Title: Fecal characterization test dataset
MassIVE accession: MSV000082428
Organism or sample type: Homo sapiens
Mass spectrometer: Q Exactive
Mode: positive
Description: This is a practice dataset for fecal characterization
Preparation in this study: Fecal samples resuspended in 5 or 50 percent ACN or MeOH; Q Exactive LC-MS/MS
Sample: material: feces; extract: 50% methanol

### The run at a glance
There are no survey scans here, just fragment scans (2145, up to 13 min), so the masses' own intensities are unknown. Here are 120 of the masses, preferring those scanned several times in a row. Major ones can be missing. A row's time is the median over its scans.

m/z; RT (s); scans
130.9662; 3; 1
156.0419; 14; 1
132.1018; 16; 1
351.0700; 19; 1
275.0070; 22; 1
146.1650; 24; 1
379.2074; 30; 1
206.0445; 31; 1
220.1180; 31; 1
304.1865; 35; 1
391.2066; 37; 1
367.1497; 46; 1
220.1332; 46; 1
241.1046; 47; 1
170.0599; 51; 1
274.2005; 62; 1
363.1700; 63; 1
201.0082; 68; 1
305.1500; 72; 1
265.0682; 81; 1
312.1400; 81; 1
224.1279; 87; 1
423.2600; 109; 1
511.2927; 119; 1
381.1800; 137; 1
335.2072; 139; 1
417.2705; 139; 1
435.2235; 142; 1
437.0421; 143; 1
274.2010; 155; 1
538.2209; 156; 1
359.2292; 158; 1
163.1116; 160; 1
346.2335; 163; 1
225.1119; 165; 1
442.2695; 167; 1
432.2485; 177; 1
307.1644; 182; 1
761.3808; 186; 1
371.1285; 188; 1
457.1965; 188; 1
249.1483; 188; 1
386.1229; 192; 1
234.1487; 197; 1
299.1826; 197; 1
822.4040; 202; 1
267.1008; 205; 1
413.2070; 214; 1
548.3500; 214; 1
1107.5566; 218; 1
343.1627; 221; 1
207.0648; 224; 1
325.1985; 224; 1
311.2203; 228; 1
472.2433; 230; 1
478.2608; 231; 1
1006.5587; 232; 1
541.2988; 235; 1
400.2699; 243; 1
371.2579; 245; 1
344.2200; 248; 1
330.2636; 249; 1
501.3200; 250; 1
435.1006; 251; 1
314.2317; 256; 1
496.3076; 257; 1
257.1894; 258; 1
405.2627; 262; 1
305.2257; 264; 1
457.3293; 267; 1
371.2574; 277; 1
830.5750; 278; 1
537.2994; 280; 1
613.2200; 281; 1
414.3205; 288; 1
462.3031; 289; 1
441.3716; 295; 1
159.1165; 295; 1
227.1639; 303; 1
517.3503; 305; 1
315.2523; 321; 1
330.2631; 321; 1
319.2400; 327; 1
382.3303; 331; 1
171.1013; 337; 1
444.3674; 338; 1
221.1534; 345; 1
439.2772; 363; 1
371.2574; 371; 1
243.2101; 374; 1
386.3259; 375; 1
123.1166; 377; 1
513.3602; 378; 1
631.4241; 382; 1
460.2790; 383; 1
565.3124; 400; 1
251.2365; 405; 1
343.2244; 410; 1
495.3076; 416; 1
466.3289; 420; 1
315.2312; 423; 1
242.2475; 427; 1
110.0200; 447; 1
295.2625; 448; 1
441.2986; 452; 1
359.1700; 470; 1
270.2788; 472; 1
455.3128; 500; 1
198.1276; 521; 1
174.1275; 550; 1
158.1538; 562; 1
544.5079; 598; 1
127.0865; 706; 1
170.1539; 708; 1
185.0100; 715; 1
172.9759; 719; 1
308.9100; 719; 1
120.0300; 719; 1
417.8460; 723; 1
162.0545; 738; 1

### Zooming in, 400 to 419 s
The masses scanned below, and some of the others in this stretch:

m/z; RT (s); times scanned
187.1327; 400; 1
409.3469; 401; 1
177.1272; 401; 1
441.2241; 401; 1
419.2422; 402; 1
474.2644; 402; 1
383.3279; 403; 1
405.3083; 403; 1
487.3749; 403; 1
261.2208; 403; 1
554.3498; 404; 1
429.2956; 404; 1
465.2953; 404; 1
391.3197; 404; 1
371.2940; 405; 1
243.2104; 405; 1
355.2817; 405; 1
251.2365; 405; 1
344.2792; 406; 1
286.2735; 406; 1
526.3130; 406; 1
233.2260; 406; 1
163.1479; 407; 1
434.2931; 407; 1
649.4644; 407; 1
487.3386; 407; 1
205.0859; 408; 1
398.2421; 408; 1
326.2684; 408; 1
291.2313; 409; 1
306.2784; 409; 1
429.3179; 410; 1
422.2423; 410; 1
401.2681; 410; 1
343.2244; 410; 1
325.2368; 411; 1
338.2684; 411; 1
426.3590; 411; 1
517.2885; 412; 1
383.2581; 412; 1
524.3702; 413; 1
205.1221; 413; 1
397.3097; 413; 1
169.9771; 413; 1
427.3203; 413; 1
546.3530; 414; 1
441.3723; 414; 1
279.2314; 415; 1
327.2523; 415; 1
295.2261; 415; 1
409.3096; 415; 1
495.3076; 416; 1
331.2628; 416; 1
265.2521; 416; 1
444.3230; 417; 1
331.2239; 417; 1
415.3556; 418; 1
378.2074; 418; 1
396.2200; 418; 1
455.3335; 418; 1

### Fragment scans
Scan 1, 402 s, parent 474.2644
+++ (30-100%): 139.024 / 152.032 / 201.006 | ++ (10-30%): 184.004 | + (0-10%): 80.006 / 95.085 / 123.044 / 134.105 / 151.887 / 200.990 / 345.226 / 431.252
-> C25H41NNaO4S+; most likely C25H41NO4S as [M+Na]+. No structure assigned.
Chance of each structure for C25H41NO4S [M+Na]+: 48% CC(=O)NC(CS(=O)CC=C(C)CCC=C(C)CCC=C(C)CCC=C(C)C)C(=O)O; 52% other
Peak assignments: 152.032: C5H7NNaO3+; 95.085: C7H11+

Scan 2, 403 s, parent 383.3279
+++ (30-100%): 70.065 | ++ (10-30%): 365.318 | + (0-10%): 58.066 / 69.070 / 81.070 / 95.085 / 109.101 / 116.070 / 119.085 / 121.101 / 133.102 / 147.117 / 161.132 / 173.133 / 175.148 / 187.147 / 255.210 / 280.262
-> Tentative: FA 17:1 amide of ornithine (C22H42N2O3, [M+H]+).
Peak assignments: 133.102: C10H13+; 121.101: C9H13+; 116.070: C5H10NO2+; 95.085: C7H11+; 81.070: C6H9+; 70.065: C4H8N+; 69.070: C5H9+

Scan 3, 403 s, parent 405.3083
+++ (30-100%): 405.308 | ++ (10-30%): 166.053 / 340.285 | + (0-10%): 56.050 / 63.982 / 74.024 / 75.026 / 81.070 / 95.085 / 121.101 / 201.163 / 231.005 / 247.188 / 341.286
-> Comes out with scan 2, and the two masses fit one molecule, C22H42N2O3, as [M+H]+ there and [M+Na]+ here. From this scan alone: Low-mass fragments fit 121.101 C9H13+, 95.085 C7H11+, 81.070 C6H9+, 74.024 C2H4NO2+, 56.050 C3H6N+.

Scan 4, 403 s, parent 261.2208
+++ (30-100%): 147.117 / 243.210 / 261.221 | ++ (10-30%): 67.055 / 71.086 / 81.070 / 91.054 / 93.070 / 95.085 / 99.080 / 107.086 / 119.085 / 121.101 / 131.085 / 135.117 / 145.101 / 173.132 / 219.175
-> Tentatively the lipid FA 18:3 (C18H30O2, [M+H-H2O]+).
Peak assignments: 261.221: precursor; 243.210: C18H27+ (loss of H2O); 219.175: C15H23O+ (loss of C3H6); 173.132: C13H17+ (loss of C5H12O); 147.117: C11H15+ (loss of C7H14O); 145.101: C11H13+ (loss of C7H16O); 135.117: C10H15+ (loss of C8H14O); 131.085: C10H11+ (loss of C8H18O); 121.101: C9H13+ (loss of C9H16O); 119.085: C9H11+ (loss of C9H18O); 107.086: C8H11+ (loss of C10H18O); 99.080: C6H11O+ (loss of C12H18); 95.085: C7H11+ (loss of C11H18O); 93.070: C7H9+ (loss of C11H20O); 91.054: C7H7+ (loss of C11H22O); 81.070: C6H9+ (loss of C12H20O); 71.086: C5H11+ (loss of C13H18O); 67.055: C5H7+ (loss of C13H22O)

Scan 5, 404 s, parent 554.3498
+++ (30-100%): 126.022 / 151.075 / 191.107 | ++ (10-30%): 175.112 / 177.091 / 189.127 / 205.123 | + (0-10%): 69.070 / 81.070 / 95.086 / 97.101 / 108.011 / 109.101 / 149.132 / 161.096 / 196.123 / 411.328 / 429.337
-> C30H52NO6S+; most likely C30H51NO6S as [M+H]+. No structure assigned.
Chance of each structure for C30H51NO6S [M+H]+: 20% Cc1c(O)cc2c(c1C)OC(C)(CCCC(C)CCCC(C)CCCC(C)C(=O)NCCS(=O)(=O)O)CC2 (in silico); 80% other
Peak assignments: 205.123: C13H17O2+; 191.107: C12H15O2+; 189.127: C13H17O+; 177.091: C11H13O2+; 175.112: C12H15O+; 161.096: C11H13O+; 151.075: C9H11O2+; 126.022: C2H8NO3S+; 95.086: C7H11+; 81.070: C6H9+

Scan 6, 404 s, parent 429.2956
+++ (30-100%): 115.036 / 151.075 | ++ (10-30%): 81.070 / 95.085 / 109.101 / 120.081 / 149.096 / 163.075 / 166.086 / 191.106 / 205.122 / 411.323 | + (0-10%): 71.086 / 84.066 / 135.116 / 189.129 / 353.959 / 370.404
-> Low-mass fragments fit 149.096 C10H13O+, 135.116 C10H15+, 120.081 C8H10N+, 109.101 C8H13+, 95.085 C7H11+, 81.070 C6H9+, 71.086 C5H11+.

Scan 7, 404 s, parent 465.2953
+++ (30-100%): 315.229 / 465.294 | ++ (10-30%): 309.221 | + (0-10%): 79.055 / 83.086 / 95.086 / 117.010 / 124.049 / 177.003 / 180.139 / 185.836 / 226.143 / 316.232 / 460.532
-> Low-mass fragments fit 95.086 C7H11+, 83.086 C6H11+.

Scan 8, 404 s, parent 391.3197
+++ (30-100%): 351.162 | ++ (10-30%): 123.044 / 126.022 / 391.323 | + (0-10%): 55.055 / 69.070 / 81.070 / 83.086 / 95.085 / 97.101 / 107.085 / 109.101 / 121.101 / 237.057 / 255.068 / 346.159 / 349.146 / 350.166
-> Composition C25H43O3+; not identified further. A better scan would help confirm this. Some main peaks are unassigned, so the spectrum may be mixed.

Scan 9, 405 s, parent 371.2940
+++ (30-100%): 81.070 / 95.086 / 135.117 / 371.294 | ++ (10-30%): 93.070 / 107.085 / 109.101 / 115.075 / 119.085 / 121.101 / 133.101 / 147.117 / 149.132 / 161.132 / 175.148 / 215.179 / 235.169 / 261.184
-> Likely Methyl Deoxycholate, COC(=O)CCC(C)C1CCC2C3CCC4CC(O)CCC4(C)C3CC(O)C12C or a close isomer (C25H42O4, [M+H-2H2O]+).
Chance of each structure: 48% Methyl Deoxycholate, COC(=O)CCC(C)C1CCC2C3CCC4CC(O)CCC4(C)C3CC(O)C12C as [M+H-2H2O]+; 6% COC(=O)CCC(C)C1CCC2C3C(O)CC4CC(O)CCC4(C)C3CCC12C as [M+H-2H2O]+; 5% COC(=O)CCC(C)C1CCC2C3CCC4C=CCCC4(C)C3CC(O)C12C as [M+H-H2O]+; 5% COC(=O)CCC(C)C1CCC2C3CCC4CC(O)CCC4(C)C3C(O)CC12C as [M+H-2H2O]+; 3% CC(CCC(=O)O)C1(C)CCC2C3C(O)CC4CC(O)CCC4(C)C3CCC21C as [M+H-2H2O]+; 33% other
Peak assignments: 371.294: precursor; 261.184: C17H25O2+ (loss of C8H14); 235.169: C15H23O2+ (loss of C10H16); 215.179: C16H23+ (loss of C9H16O2); 175.148: C13H19+ (loss of C12H20O2); 161.132: C12H17+; 149.132: C11H17+; 147.117: C11H15+; 135.117: C10H15+; 133.101: C10H13+; 121.101: C9H13+; 119.085: C9H11+; 115.075: C6H11O2+; 109.101: C8H13+; 107.085: C8H11+; 95.086: C7H11+; 93.070: C7H9+; 81.070: C6H9+

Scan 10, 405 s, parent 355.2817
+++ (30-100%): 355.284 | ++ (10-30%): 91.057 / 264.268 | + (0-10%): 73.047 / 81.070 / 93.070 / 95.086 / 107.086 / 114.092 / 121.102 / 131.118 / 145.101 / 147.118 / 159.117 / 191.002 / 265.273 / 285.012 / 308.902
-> Low-mass fragments fit 145.101 C11H13+, 131.118 C6H15N2O+, 121.102 C9H13+, 114.092 C6H12NO+, 107.086 C8H11+, 95.086 C7H11+, 93.070 C7H9+, 81.070 C6H9+.

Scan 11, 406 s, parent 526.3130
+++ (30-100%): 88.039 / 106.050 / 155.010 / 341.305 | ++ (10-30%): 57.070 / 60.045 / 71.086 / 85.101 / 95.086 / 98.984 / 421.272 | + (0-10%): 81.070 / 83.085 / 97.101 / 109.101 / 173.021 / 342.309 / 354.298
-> Tentatively the lipid LPS 18:0 (C24H48NO9P, [M+H]+).
Peak assignments: 421.272: C21H42O6P+ (loss of C3H7NO3); 341.305: C21H41O3+ (loss of C3H8NO6P); 173.021: C3H10O6P+; 155.010: C3H8O5P+; 109.101: C8H13+; 106.050: C3H8NO3+; 98.984: H4O4P+; 97.101: C7H13+; 95.086: C7H11+; 88.039: C3H6NO2+; 85.101: C6H13+; 83.085: C6H11+; 81.070: C6H9+; 71.086: C5H11+; 60.045: C2H6NO+; 57.070: C4H9+

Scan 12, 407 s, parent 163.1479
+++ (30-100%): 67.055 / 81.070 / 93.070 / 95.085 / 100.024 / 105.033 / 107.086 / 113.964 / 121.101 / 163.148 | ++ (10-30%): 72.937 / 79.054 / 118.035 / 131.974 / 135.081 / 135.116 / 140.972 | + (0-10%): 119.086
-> Composition C12H19+; not identified further.
Peak assignments: 163.148: precursor; 135.116: C10H15+ (loss of C2H4); 121.101: C9H13+ (loss of C3H6); 119.086: C9H11+ (loss of C3H8); 107.086: C8H11+ (loss of C4H8); 95.085: C7H11+ (loss of C5H8); 93.070: C7H9+ (loss of C5H10); 81.070: C6H9+ (loss of C6H10); 79.054: C6H7+ (loss of C6H12); 67.055: C5H7+ (loss of C7H12)

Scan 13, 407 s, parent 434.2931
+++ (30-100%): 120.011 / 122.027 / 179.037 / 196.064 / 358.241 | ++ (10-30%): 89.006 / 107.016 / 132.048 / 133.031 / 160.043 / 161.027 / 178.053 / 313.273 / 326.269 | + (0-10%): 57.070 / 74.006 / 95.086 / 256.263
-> [M+H]+ of C22H43NO5S; a weak lead is CCCCCCCCCCCCCCCC(=O)NC(CSCC(O)CO)C(=O)O or something close to it.
Peak assignments: 358.241: C19H36NO3S+ (loss of C3H8O2); 326.269: C19H36NO3+ (loss of C3H8O2S); 313.273: C19H37O3+ (loss of C3H7NO2S); 256.263: C16H34NO+ (loss of C6H10O4S); 196.064: C6H14NO4S+; 179.037: C6H11O4S+; 178.053: C6H12NO3S+; 161.027: C6H9O3S+; 160.043: C6H10NO2S+; 133.031: C5H9O2S+; 132.048: C5H10NOS+; 122.027: C3H8NO2S+; 120.011: C3H6NO2S+; 107.016: C3H7O2S+; 95.086: C7H11+; 89.006: C3H5OS+; 74.006: C2H4NS+; 57.070: C4H9+

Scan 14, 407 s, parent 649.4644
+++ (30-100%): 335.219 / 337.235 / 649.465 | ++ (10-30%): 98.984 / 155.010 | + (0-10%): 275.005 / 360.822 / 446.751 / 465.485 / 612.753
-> Ranked ion formulas (unconfirmed): C36H66NaO8+ 0.22.

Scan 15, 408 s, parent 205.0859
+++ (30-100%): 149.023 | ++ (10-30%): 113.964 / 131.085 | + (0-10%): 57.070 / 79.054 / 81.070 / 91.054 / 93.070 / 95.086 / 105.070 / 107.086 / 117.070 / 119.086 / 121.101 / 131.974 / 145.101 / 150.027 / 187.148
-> Likely Monobutyl phthalate, CCCCOC(=O)c1ccccc1C(=O)O (C12H14O4, [M+H-H2O]+).
Chance of each structure for C12H14O4 [M+H-H2O]+: 70% Monobutyl phthalate, CCCCOC(=O)c1ccccc1C(=O)O; 30% other
Peak assignments: 149.023: C8H5O3+ (*C(=O)c1ccccc1C(=O)O); 131.085: C10H11+ (loss of C2H2O3); 121.101: C9H13+ (loss of C3O3); 119.086: C9H11+ (loss of C3H2O3); 117.070: C9H9+ (loss of C3H4O3); 107.086: C8H11+ (loss of C4H2O3); 105.070: C8H9+ (loss of C4H4O3); 93.070: C7H9+ (loss of C5H4O3); 91.054: C7H7+ (loss of C5H6O3); 81.070: C6H9+ (loss of C6H4O3); 79.054: C6H7+ (loss of C6H6O3); 57.070: C4H9+ (*CCCC)

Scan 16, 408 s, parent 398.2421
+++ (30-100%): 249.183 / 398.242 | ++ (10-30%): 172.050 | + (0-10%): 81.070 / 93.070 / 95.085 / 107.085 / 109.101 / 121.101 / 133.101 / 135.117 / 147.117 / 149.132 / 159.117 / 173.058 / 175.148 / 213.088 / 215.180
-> Low-mass fragments fit 172.050 C9H6N3O+, 159.117 C12H15+, 147.117 C11H15+, 135.117 C10H15+, 133.101 C10H13+, 121.101 C9H13+, 109.101 C8H13+, 107.085 C8H11+, 95.085 C7H11+, 93.070 C7H9+, 81.070 C6H9+.

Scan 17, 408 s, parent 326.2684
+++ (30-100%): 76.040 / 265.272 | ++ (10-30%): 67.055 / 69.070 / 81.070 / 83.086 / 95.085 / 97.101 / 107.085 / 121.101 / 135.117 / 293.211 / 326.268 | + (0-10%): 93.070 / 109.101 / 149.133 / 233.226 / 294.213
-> Probably FA 17:1 amide of glycine, C19H35NO3, as [M+H]+.
Peak assignments: 326.268: precursor; 233.226: C17H29+ (loss of C2H7NO3); 149.133: C11H17+ (loss of C8H19NO3); 135.117: C10H15+ (loss of C9H21NO3); 121.101: C9H13+; 109.101: C8H13+; 107.085: C8H11+; 97.101: C7H13+; 95.085: C7H11+; 93.070: C7H9+; 83.086: C6H11+; 81.070: C6H9+; 76.040: C2H6NO2+; 69.070: C5H9+; 67.055: C5H7+

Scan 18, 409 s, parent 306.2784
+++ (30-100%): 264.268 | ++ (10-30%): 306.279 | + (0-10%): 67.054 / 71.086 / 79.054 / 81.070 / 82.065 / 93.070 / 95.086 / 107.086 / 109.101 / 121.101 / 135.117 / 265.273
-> Ion formula probably C20H36NO+.
Peak assignments: 306.279: precursor; 264.268: C18H34N+ (loss of C2H2O); 121.101: C9H13+ (loss of C11H23NO); 93.070: C7H9+; 82.065: C5H8N+; 81.070: C6H9+; 79.054: C6H7+

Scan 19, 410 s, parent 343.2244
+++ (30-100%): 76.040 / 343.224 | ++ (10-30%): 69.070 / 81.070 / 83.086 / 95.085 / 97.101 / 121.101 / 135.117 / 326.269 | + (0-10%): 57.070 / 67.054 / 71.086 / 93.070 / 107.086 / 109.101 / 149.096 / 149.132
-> Composition C20H32NaO3+; not identified further. Another ion of the same compound would help confirm this.

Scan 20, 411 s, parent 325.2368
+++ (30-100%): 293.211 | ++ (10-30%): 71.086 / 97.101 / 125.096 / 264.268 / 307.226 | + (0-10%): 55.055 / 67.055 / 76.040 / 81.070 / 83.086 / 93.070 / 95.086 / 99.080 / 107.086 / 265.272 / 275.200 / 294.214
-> Tentatively the lipid FA 18:3;O2 methyl ester (C19H32O4, [M+H]+).
Peak assignments: 307.226: C19H31O3+ (loss of H2O); 293.211: C18H29O3+ (loss of CH4O); 275.200: C18H27O2+; 125.096: C8H13O+; 107.086: C8H11+; 99.080: C6H11O+; 97.101: C7H13+; 81.070: C6H9+; 71.086: C5H11+; 55.055: C4H7+

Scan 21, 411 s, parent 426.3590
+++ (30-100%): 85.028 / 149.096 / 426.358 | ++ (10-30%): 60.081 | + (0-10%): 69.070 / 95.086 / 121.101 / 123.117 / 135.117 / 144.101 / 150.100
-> Composition C25H48NO4+; not identified further.
Peak assignments: 426.358: precursor; 149.096: C10H13O+; 135.117: C10H15+; 121.101: C9H13+; 95.086: C7H11+; 85.028: C4H5O2+; 60.081: C3H10N+

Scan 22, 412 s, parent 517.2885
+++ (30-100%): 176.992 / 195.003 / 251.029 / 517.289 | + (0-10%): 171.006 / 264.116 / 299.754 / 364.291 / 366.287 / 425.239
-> Tentatively the lipid LPG O-18:2 (C24H47O8P, [M+Na]+).
Peak assignments: 517.289: precursor; 251.029: C6H13NaO7P+; 195.003: C3H9NaO6P+; 176.992: C3H7NaO5P+

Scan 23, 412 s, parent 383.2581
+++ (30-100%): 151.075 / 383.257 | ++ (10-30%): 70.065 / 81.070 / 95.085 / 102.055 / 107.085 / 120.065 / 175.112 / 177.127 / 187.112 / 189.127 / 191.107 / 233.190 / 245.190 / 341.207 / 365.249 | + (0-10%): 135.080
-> The ion is best explained as C25H35O3+.
Peak assignments: 383.257: precursor; 365.249: C25H33O2+ (loss of H2O); 245.190: C17H25O+ (loss of C8H10O2); 233.190: C16H25O+ (loss of C9H10O2); 191.107: C12H15O2+ (loss of C13H20O); 189.127: C13H17O+ (loss of C12H18O2); 187.112: C13H15O+ (loss of C12H20O2); 177.127: C12H17O+; 175.112: C12H15O+; 151.075: C9H11O2+; 135.080: C9H11O+; 107.085: C8H11+; 95.085: C7H11+; 81.070: C6H9+

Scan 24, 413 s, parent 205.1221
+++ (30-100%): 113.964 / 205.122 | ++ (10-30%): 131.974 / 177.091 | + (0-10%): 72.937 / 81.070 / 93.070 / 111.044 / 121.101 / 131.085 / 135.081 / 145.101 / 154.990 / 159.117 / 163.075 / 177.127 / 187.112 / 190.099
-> Composition C13H17O2+; not identified further. A better scan would help confirm this.

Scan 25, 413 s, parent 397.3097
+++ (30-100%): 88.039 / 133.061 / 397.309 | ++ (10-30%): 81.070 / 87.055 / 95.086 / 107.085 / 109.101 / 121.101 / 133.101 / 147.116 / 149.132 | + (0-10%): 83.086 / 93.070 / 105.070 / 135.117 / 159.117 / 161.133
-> Composition C27H41O2+; not identified further. A better scan would help confirm this.
Peak assignments: 397.309: precursor; 161.133: C12H17+; 159.117: C12H15+; 149.132: C11H17+; 147.116: C11H15+; 135.117: C10H15+; 133.101: C10H13+; 121.101: C9H13+; 109.101: C8H13+; 107.085: C8H11+; 105.070: C8H9+; 95.086: C7H11+; 93.070: C7H9+; 83.086: C6H11+; 81.070: C6H9+

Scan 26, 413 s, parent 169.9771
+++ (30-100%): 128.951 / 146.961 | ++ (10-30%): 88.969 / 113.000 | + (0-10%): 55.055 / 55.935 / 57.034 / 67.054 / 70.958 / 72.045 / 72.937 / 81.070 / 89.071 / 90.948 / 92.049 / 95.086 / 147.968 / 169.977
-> Reads as inorganic or metal-containing ion.

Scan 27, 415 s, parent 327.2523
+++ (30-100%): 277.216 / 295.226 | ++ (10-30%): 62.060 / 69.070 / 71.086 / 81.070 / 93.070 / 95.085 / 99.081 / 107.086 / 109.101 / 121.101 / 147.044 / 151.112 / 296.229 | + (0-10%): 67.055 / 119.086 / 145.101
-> C19H35O4+; most likely C19H34O4 as [M+H]+. No structure assigned.
Peak assignments: 295.226: C18H31O3+ (loss of CH4O); 277.216: C18H29O2+; 151.112: C10H15O+ (loss of C9H20O3); 145.101: C11H13+; 121.101: C9H13+; 119.086: C9H11+; 109.101: C8H13+; 107.086: C8H11+; 99.081: C6H11O+; 95.085: C7H11+; 93.070: C7H9+; 81.070: C6H9+; 71.086: C5H11+; 69.070: C5H9+; 67.055: C5H7+

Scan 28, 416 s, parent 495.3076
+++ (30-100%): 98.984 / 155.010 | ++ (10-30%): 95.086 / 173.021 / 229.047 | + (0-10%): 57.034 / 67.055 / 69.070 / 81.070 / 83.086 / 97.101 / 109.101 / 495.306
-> Elutes with scan 22, and together they fit one molecule, C24H47O8P, as [M+Na]+ there and [M+H]+ here. The ion is then C24H48O8P+.
Peak assignments: 495.306: precursor; 229.047: C6H14O7P+; 173.021: C3H10O6P+; 155.010: C3H8O5P+; 109.101: C8H13+; 98.984: H4O4P+; 97.101: C7H13+; 95.086: C7H11+; 83.086: C6H11+; 81.070: C6H9+; 69.070: C5H9+; 67.055: C5H7+

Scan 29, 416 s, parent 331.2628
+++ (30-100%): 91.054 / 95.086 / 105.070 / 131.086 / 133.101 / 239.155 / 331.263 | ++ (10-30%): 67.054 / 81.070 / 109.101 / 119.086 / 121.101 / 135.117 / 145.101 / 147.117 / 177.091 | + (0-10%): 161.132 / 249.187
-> Composition C22H35O2+; not identified further.
Peak assignments: 331.263: precursor; 177.091: C11H13O2+ (loss of C11H22); 161.132: C12H17+ (loss of C10H18O2); 147.117: C11H15+ (loss of C11H20O2); 145.101: C11H13+ (loss of C11H22O2); 135.117: C10H15+ (loss of C12H20O2); 133.101: C10H13+ (loss of C12H22O2); 131.086: C10H11+; 121.101: C9H13+; 119.086: C9H11+; 109.101: C8H13+; 105.070: C8H9+; 95.086: C7H11+; 91.054: C7H7+; 81.070: C6H9+; 67.054: C5H7+

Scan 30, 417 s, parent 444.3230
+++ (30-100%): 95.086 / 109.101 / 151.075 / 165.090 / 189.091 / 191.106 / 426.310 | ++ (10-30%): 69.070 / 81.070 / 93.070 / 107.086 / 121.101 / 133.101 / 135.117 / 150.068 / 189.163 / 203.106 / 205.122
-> Ranked ion formulas (unconfirmed): C24H47NO4P+ 0.63; C26H42N3O3+ 0.10. If right, neutral C24H46NO4P, [M+H]+. Assuming C24H47NO4P+: assigned product ions: 189.163 C14H21+, 135.117 C10H15+, 133.101 C10H13+, 121.101 C9H13+, 109.101 C8H13+, 107.086 C8H11+, 95.086 C7H11+, 93.070 C7H9+, 81.070 C6H9+, 69.070 C5H9+.

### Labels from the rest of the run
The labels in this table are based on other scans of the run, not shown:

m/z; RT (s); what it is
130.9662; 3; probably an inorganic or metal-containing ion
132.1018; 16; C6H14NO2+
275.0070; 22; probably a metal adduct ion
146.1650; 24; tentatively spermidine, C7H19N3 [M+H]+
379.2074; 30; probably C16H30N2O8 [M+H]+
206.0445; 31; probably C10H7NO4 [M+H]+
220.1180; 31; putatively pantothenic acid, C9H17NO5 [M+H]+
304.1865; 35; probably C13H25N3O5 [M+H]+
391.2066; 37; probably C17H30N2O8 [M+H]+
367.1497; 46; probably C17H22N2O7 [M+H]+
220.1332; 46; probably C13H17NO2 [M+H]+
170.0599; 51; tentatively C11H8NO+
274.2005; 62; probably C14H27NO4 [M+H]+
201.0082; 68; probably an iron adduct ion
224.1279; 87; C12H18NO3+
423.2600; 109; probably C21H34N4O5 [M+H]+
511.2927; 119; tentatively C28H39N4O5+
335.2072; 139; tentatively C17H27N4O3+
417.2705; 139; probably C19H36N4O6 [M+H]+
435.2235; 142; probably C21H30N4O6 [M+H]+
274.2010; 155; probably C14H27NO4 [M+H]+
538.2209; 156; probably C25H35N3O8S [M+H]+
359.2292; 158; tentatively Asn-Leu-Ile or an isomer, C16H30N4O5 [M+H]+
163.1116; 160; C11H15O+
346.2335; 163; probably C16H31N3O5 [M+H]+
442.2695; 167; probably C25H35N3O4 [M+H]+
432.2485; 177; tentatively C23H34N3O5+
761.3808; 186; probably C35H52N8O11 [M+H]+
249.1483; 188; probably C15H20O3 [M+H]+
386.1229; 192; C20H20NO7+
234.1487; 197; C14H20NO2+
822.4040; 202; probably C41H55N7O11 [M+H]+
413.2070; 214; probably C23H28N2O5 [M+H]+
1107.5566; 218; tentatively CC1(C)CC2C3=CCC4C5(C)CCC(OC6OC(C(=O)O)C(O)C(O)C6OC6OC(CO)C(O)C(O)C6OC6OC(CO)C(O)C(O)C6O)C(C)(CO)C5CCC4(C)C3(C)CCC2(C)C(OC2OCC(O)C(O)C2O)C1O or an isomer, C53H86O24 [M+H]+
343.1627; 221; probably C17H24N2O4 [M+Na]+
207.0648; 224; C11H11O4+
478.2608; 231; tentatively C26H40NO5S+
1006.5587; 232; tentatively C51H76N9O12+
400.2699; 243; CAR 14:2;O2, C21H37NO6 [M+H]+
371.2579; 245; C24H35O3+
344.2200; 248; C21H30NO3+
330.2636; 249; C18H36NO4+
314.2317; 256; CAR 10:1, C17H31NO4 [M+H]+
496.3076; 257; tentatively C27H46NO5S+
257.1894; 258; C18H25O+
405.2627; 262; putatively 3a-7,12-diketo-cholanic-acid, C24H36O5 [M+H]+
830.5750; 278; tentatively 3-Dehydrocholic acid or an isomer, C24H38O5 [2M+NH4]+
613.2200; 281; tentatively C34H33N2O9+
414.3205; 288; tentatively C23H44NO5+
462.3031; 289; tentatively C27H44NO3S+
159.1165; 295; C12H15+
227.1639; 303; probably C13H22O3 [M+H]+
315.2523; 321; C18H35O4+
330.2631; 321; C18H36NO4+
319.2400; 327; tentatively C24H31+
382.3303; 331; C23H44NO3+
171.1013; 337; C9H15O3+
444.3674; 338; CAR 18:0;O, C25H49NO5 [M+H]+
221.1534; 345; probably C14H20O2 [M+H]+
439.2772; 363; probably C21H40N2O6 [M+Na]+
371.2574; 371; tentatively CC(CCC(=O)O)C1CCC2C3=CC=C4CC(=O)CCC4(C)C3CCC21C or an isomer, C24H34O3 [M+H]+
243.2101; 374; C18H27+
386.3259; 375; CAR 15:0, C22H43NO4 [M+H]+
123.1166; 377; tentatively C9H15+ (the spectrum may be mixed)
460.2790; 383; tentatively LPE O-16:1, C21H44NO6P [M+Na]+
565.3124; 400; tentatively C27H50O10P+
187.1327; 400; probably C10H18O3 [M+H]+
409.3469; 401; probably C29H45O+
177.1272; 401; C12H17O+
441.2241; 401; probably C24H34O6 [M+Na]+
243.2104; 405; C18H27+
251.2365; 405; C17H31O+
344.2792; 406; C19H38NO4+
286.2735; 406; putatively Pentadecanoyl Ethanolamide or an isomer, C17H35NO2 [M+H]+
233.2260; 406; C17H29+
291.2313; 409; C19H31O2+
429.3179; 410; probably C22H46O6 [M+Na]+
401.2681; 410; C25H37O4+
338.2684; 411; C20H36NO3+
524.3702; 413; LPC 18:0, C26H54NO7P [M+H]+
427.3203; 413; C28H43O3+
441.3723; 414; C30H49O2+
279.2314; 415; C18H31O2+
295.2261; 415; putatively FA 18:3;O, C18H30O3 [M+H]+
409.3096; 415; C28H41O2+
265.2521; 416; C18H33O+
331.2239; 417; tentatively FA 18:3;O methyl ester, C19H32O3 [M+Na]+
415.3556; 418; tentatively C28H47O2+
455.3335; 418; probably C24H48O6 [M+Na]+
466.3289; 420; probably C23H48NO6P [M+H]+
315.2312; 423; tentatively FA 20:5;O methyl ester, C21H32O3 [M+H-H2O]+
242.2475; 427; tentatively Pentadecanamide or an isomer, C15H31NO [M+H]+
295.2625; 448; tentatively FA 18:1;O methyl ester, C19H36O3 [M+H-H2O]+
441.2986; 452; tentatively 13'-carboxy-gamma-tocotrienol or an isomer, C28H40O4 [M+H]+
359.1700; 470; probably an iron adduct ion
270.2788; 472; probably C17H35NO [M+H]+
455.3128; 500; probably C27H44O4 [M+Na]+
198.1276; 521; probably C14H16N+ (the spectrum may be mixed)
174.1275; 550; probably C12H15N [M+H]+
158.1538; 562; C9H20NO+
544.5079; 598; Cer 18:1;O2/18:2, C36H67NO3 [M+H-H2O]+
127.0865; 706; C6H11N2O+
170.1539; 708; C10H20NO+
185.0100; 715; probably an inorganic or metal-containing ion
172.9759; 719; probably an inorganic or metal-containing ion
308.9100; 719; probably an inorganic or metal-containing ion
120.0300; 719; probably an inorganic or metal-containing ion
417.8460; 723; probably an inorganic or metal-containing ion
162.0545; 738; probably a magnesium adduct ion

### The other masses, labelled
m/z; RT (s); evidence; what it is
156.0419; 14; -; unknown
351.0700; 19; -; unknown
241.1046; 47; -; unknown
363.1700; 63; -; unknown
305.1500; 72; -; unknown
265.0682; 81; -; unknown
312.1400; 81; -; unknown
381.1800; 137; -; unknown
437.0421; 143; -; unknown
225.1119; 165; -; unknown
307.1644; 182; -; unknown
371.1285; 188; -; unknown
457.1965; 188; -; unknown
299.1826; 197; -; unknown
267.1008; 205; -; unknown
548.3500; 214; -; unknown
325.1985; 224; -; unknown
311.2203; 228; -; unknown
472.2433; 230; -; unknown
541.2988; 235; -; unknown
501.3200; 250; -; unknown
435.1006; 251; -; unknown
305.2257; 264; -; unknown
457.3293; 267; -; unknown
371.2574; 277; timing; probably [M+H-2H2O]+ of the molecule that gives 830.5750 (tentatively 3-Dehydrocholic acid or an isomer)
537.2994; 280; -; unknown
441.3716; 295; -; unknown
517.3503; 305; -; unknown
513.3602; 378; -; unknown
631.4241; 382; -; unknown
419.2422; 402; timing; probably [M+H]+ of the molecule that gives 441.2241 (C24H34O6)
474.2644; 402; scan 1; probably C25H41NO4S [M+Na]+
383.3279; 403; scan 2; tentatively FA 17:1 amide of ornithine or an isomer, C22H42N2O3 [M+H]+
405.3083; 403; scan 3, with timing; probably [M+Na]+ of the molecule that gives 383.3279 (tentatively FA 17:1 amide of ornithine or an isomer)
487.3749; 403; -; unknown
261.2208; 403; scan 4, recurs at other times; tentatively FA 18:3, C18H30O2 [M+H-H2O]+ (perhaps background, or a peak's tail)
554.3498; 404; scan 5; probably C30H51NO6S [M+H]+
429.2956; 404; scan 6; unknown
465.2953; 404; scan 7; unknown
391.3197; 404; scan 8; probably C25H43O3+ (the spectrum may be mixed)
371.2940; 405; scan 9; likely Methyl Deoxycholate or an isomer, C25H42O4 [M+H-2H2O]+
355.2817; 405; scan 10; unknown
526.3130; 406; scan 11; tentatively LPS 18:0, C24H48NO9P [M+H]+
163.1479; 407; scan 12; C12H19+
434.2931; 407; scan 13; tentatively CCCCCCCCCCCCCCCC(=O)NC(CSCC(O)CO)C(=O)O or an isomer, C22H43NO5S [M+H]+
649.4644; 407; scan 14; unknown
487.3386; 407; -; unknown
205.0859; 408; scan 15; likely Monobutyl phthalate, C12H14O4 [M+H-H2O]+, usually a lab contaminant
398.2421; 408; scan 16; unknown
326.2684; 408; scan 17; likely FA 17:1 amide of glycine, C19H35NO3 [M+H]+
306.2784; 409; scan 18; tentatively C20H36NO+
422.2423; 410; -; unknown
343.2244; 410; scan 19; probably C20H32NaO3+
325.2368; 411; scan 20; tentatively FA 18:3;O2 methyl ester, C19H32O4 [M+H]+
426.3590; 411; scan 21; C25H48NO4+
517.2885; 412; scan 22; tentatively LPG O-18:2, C24H47O8P [M+Na]+
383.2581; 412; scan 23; C25H35O3+
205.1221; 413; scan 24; probably C13H17O2+
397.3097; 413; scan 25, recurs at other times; probably C27H41O2+ (perhaps background, or a peak's tail)
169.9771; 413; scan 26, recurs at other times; probably an inorganic or metal-containing ion (perhaps background, or a peak's tail)
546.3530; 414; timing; probably [M+Na]+ of the molecule that gives 524.3702 (LPC 18:0)
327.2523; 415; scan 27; probably C19H34O4 [M+H]+
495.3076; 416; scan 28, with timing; probably [M+H]+ of the molecule that gives 517.2885 (tentatively LPG O-18:2)
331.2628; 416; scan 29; C22H35O2+
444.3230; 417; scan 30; unknown
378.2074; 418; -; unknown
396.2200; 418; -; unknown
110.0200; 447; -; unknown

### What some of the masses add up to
- At 278 s, 2 masses probably come from one molecule, tentatively 3-Dehydrocholic acid or an isomer (C24H38O5): 830.5750 [2M+NH4]+ and 371.2574 [M+H-2H2O]+.
- At 401 s, 2 masses probably come from one molecule, C24H34O6: 441.2241 [M+Na]+ and 419.2422 [M+H]+.
- At 403 s, 2 masses probably come from one molecule, tentatively FA 17:1 amide of ornithine or an isomer (C22H42N2O3): 383.3279 [M+H]+ and 405.3083 [M+Na]+.
- At 412 s, 2 masses probably come from one molecule, tentatively LPG O-18:2 (C24H47O8P): 517.2885 [M+Na]+ and 495.3076 [M+H]+.
- At 413 s, 2 masses probably come from one molecule, LPC 18:0 (C26H54NO7P): 524.3702 [M+H]+ and 546.3530 [M+Na]+.